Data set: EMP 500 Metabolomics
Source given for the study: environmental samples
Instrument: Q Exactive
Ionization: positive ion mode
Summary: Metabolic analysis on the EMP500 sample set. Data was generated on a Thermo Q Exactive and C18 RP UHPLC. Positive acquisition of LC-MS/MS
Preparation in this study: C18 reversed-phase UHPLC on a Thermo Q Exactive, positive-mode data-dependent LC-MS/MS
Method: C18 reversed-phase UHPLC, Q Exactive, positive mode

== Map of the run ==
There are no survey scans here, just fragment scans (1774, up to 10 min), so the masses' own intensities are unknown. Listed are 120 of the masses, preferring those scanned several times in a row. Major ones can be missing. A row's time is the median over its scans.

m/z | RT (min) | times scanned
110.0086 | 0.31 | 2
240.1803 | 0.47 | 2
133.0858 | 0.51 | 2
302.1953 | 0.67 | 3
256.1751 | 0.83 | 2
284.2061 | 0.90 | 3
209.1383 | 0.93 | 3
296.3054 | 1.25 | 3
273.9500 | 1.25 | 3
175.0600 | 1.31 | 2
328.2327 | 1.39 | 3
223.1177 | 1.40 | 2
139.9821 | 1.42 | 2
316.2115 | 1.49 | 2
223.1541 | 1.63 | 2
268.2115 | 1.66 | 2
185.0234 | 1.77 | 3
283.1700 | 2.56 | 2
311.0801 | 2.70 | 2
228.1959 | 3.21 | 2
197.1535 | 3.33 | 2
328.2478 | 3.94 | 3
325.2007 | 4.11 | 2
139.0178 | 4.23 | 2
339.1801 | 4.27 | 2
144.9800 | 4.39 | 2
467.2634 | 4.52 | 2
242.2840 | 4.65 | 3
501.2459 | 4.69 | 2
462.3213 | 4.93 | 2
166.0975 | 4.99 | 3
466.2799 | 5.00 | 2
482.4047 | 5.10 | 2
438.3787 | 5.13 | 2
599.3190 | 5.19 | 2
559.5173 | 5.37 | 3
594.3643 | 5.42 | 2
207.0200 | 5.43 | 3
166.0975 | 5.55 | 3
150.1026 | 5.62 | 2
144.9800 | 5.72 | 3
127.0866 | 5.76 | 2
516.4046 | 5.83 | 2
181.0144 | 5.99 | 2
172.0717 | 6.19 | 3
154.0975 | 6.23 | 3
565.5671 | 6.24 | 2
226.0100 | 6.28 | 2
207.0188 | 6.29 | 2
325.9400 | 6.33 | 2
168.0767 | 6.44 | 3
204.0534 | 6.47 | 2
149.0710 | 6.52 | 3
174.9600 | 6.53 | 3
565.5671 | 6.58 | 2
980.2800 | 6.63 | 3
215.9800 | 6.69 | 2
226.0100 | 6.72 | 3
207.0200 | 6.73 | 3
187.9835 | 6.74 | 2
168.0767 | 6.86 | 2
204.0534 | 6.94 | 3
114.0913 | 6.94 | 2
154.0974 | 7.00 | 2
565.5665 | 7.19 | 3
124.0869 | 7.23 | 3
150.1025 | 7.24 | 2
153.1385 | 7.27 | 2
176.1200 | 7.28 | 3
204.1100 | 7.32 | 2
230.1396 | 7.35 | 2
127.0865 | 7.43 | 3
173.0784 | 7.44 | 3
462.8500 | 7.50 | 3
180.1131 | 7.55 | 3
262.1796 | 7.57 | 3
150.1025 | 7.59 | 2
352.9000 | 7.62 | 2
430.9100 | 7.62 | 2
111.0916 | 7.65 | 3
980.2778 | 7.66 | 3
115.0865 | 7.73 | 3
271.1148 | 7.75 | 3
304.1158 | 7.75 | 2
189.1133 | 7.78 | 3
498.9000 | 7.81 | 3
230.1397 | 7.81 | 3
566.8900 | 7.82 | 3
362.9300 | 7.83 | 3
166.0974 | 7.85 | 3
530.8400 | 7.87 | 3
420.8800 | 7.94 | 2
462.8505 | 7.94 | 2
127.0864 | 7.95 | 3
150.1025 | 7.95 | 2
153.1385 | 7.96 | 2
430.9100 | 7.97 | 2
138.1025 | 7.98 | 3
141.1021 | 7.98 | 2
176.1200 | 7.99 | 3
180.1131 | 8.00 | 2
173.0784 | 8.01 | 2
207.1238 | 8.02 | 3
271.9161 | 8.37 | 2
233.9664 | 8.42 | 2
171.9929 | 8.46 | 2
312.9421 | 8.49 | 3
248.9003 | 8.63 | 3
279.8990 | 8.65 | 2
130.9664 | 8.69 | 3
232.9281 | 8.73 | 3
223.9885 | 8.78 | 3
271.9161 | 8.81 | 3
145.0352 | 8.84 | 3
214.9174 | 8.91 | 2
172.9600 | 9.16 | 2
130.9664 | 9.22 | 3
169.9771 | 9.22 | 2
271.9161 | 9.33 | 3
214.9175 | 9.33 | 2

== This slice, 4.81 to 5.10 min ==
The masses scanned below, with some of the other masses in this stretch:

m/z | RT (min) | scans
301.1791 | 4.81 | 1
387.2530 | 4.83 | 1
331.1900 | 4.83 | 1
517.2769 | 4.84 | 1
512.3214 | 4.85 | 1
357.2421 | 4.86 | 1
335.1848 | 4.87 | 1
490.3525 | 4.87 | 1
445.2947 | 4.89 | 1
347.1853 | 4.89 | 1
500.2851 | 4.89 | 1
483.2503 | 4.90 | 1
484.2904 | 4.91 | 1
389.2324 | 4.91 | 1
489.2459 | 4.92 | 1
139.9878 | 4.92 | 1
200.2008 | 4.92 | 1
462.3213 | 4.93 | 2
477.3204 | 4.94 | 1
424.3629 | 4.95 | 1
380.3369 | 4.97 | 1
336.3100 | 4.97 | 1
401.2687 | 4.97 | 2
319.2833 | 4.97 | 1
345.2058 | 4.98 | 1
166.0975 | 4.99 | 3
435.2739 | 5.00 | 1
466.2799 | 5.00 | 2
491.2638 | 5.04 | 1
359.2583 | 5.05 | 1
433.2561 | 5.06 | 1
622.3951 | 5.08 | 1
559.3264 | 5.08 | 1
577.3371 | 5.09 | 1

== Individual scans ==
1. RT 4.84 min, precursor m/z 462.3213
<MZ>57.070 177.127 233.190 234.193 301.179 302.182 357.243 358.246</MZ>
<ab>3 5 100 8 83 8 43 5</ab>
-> Fragment formulas: 357.243 C23H33O3+, 301.179 C19H25O3+, 233.190 C16H25O+, 177.127 C12H17O+. Best ion formula, uncertain: C27H44NO5+. Estimated probability 0.61.

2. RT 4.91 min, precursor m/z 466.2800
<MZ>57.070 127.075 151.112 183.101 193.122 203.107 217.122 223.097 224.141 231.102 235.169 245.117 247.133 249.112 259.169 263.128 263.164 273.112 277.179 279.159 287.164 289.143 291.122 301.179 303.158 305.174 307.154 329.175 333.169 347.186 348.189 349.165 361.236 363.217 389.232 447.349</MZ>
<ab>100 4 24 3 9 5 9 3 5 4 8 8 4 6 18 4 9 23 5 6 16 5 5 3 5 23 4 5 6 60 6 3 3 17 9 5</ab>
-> Peaks explained: 363.217 C21H31O5+, 347.186 C20H27O5+, 305.174 C18H25O4+, 259.169 C17H23O2+, 151.112 C10H15O+, 57.070 C4H9+. Ion C25H40NO7+, likely [M+NH4]+ of C25H36O7; structure open. Estimated probability 0.86.

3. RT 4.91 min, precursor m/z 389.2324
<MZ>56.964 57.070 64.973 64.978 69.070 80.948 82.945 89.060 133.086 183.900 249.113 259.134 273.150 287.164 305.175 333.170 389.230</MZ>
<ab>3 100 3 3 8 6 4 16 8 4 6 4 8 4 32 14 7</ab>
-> Assigned ions: 333.170 C19H25O5+, 305.175 C18H25O4+, 273.150 C17H21O3+, 249.113 C14H17O4+, 69.070 C5H9+, 57.070 C4H9+. Best ion formula, uncertain: C23H33O5+. Estimated probability 0.80.

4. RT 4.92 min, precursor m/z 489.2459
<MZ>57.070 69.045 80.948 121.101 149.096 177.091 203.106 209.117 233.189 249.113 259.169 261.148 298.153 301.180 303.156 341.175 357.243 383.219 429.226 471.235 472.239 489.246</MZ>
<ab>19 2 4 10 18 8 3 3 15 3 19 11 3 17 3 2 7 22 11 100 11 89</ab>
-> Fragments: 471.235 C25H36NaO7+, 383.219 C22H32NaO4+, 259.169 C17H23O2+. Best ion formula, uncertain: C25H38NaO8+. Estimated probability 0.56.

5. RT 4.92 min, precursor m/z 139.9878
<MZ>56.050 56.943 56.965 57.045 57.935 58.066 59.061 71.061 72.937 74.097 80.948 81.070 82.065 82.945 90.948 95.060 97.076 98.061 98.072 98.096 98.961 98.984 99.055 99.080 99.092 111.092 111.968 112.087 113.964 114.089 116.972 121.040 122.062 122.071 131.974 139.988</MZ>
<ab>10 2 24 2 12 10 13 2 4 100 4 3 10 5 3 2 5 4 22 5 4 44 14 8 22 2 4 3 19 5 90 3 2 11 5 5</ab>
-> Likely inorganic or metal-containing ion. Estimated probability 0.80.

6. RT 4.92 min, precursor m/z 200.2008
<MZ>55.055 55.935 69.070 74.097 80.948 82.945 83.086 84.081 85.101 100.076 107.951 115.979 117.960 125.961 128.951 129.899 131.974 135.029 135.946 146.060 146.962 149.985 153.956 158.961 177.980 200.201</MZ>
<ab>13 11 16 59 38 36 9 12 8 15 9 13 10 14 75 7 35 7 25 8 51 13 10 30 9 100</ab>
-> Assigned ions: 74.097 C4H12N+, 69.070 C5H9+. Best ion formula, uncertain: C12H26NO+. Some main peaks are unassigned, so the spectrum may be mixed.

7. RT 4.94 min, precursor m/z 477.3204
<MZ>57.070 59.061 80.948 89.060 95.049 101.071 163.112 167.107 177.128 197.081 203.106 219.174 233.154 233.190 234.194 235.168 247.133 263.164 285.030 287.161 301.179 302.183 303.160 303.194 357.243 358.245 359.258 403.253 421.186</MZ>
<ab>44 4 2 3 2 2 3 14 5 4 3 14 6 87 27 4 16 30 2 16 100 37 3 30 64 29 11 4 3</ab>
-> Fragment formulas: 301.179 C19H25O3+, 233.190 C16H25O+. Best ion formula, uncertain: C28H45O6+. Estimated probability 0.57.
Possible structures (probability):
- C=C(CC(O)C(C)(O)C1CCC2(O)C3=CC(=O)C4CC(O)C(O)CC4(C)C3CCC12C)C(C)C as [M+H]+: 0.04
- makisterone B, CC(CO)C(C)CC(O)C(C)(O)C1CCC2(O)C3=CC(=O)C4CC(O)C(O)CC4(C)C3CCC12C as [M+H-H2O]+: 0.04
- Makisteron-A, CC(CC(O)C(C)(O)C1CCC2(O)C3=CC(=O)C4CC(O)C(O)CC4(C)C3CCC12C)C(C)(C)O as [M+H-H2O]+: 0.04
- something else: 0.88

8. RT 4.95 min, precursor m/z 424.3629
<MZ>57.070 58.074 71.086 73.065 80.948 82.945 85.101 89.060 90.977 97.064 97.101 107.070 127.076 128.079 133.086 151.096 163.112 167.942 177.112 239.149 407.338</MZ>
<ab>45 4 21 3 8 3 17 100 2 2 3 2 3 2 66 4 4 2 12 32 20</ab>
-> Assigned ions: 407.338 C22H47O6+, 239.149 C10H23O6+, 163.112 C11H15O+, 85.101 C6H13+, 71.086 C5H11+, 57.070 C4H9+. [M+NH4]+ of C22H46O6; a weak lead is Laureth-5, CCCCCCCCCCCCOCCOCCOCCOCCOCCO or something close to it. Estimated probability 0.68. Class: Organooxygen compounds.

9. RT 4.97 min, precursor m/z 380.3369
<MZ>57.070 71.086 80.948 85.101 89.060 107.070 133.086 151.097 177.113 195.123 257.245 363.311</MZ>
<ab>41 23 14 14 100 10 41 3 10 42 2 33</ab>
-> Fragment formulas: 363.311 C20H43O5+, 195.123 C8H19O5+, 71.086 C5H11+, 57.070 C4H9+. [M+NH4]+ of C20H42O5; probably 3,6,9,12-Tetraoxatetracosan-1-ol, CCCCCCCCCCCCOCCOCCOCCOCCO or a near isomer. Estimated probability 0.79. Class: Organooxygen compounds.

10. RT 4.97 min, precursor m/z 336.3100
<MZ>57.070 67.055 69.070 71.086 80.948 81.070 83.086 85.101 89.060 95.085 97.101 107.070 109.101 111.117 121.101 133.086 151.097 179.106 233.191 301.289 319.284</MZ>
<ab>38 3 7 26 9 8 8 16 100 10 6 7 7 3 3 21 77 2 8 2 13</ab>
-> Fragments: 151.097 C6H15O4+, 57.070 C4H9+. [M+NH4]+ of C18H38O4; probably Triethylene Glycol Monododecyl Ether, CCCCCCCCCCCCOCCOCCOCCO or a near isomer. Estimated probability 0.78. Class: Organooxygen compounds.

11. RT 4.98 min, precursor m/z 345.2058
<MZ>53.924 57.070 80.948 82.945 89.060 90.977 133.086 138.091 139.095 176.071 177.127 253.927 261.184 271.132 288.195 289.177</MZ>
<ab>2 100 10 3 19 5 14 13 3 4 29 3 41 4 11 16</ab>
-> Fragments: 261.184 C17H25O2+, 57.070 C4H9+. Ion C21H29O4+, likely [M+H]+ of C21H28O4; structure open. Estimated probability 0.73.

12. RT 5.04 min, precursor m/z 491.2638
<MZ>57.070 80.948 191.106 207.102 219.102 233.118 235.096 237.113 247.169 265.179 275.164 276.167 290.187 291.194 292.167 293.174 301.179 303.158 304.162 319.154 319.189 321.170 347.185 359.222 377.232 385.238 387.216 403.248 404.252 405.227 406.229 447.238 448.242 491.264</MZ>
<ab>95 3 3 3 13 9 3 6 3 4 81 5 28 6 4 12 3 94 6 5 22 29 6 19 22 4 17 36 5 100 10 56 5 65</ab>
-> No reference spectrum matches. Ranked ion formulas (unconfirmed): C27H39O8+ 0.82. If C27H39O8+: fragment formulas: 447.238 C25H35O7+, 405.227 C23H33O6+, 403.248 C24H35O5+, 303.158 C18H23O4+, 275.164 C17H23O3+, 57.070 C4H9+. Precursor loses C5H8O4 to 359.222.

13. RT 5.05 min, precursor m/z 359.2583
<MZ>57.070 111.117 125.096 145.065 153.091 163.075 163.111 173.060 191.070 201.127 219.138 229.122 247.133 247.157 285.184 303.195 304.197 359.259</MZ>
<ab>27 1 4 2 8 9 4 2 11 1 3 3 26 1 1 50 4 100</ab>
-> Fragment formulas: 303.195 C19H27O3+, 247.133 C15H19O3+, 57.070 C4H9+. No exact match. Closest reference: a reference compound, CC(C)(C)c1cc(C=C2CCOC2=O)cc(C(C)(C)C)c1O ([M+H]+ 303.1955), shifted by +56.0626 (+C4H8). Ion C23H35O3+, neutral C23H34O3. The formula is firmer than the structure.

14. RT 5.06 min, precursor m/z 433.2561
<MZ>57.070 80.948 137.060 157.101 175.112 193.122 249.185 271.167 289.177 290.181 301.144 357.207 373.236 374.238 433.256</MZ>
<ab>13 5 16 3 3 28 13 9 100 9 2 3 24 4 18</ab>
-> Assigned product ions: 289.177 C16H26NaO3+, 193.122 C12H17O2+, 137.060 C8H9O2+. Best ion formula, uncertain: C23H38NaO6+. Estimated probability 0.61.

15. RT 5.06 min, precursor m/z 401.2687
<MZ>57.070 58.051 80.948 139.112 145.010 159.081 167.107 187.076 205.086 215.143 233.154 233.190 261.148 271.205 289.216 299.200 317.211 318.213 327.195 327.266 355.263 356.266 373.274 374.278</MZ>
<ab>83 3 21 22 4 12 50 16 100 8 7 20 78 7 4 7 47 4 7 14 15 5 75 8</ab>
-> Ion formula C25H37O4+; adduct and structure open. Estimated probability 0.99.

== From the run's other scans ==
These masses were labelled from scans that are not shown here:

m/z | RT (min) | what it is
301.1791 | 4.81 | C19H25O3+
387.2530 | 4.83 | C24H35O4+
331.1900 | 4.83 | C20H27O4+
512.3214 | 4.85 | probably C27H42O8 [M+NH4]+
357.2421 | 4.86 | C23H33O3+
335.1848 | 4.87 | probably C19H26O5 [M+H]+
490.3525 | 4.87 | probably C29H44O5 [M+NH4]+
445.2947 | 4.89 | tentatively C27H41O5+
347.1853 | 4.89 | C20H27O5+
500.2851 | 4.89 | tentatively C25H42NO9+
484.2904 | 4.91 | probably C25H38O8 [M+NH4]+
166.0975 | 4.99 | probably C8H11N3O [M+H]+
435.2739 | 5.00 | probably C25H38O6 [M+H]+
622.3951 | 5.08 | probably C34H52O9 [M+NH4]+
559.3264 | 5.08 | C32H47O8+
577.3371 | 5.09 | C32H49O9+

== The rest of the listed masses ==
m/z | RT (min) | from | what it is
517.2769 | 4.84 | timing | probably [M+Na]+ of the molecule that gives 512.3214 (C27H42O8)
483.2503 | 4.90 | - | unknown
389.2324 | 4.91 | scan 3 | tentatively C23H33O5+
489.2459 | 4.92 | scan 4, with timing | probably [M+Na]+ of the molecule that gives 484.2904 (C25H38O8)
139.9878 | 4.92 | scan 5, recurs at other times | probably an inorganic or metal-containing ion (perhaps background, or a peak's tail)
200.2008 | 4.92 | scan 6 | tentatively C12H26NO+ (the spectrum may be mixed)
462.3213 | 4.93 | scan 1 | tentatively C27H44NO5+
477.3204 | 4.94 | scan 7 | tentatively C28H45O6+
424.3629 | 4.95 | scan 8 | tentatively Laureth-5 or an isomer, C22H46O6 [M+NH4]+, usually a lab contaminant
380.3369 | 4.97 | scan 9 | likely 3,6,9,12-Tetraoxatetracosan-1-ol or an isomer, C20H42O5 [M+NH4]+, usually a lab contaminant
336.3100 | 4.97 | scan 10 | likely Triethylene Glycol Monododecyl Ether or an isomer, C18H38O4 [M+NH4]+, usually a lab contaminant
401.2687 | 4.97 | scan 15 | C25H37O4+
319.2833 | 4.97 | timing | probably [M+H]+ of the molecule that gives 336.3100 (likely Triethylene Glycol Monododecyl Ether or an isomer), usually a lab contaminant
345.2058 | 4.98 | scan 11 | probably C21H28O4 [M+H]+
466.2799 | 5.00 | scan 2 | probably C25H36O7 [M+NH4]+
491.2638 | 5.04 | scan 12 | unknown
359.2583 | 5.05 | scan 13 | probably C23H34O3 [M+H]+
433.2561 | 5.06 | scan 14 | tentatively C23H38NaO6+

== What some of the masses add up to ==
- At 4.85 min, 2 masses probably come from one molecule, C27H42O8: 512.3214 [M+NH4]+ and 517.2769 [M+Na]+.
- At 4.91 min, 2 masses probably come from one molecule, C25H38O8: 484.2904 [M+NH4]+ and 489.2459 [M+Na]+.
- At 4.97 min, 2 masses probably come from one molecule, likely Triethylene Glycol Monododecyl Ether or an isomer (C18H38O4), usually a lab contaminant: 336.3100 [M+NH4]+ and 319.2833 [M+H]+.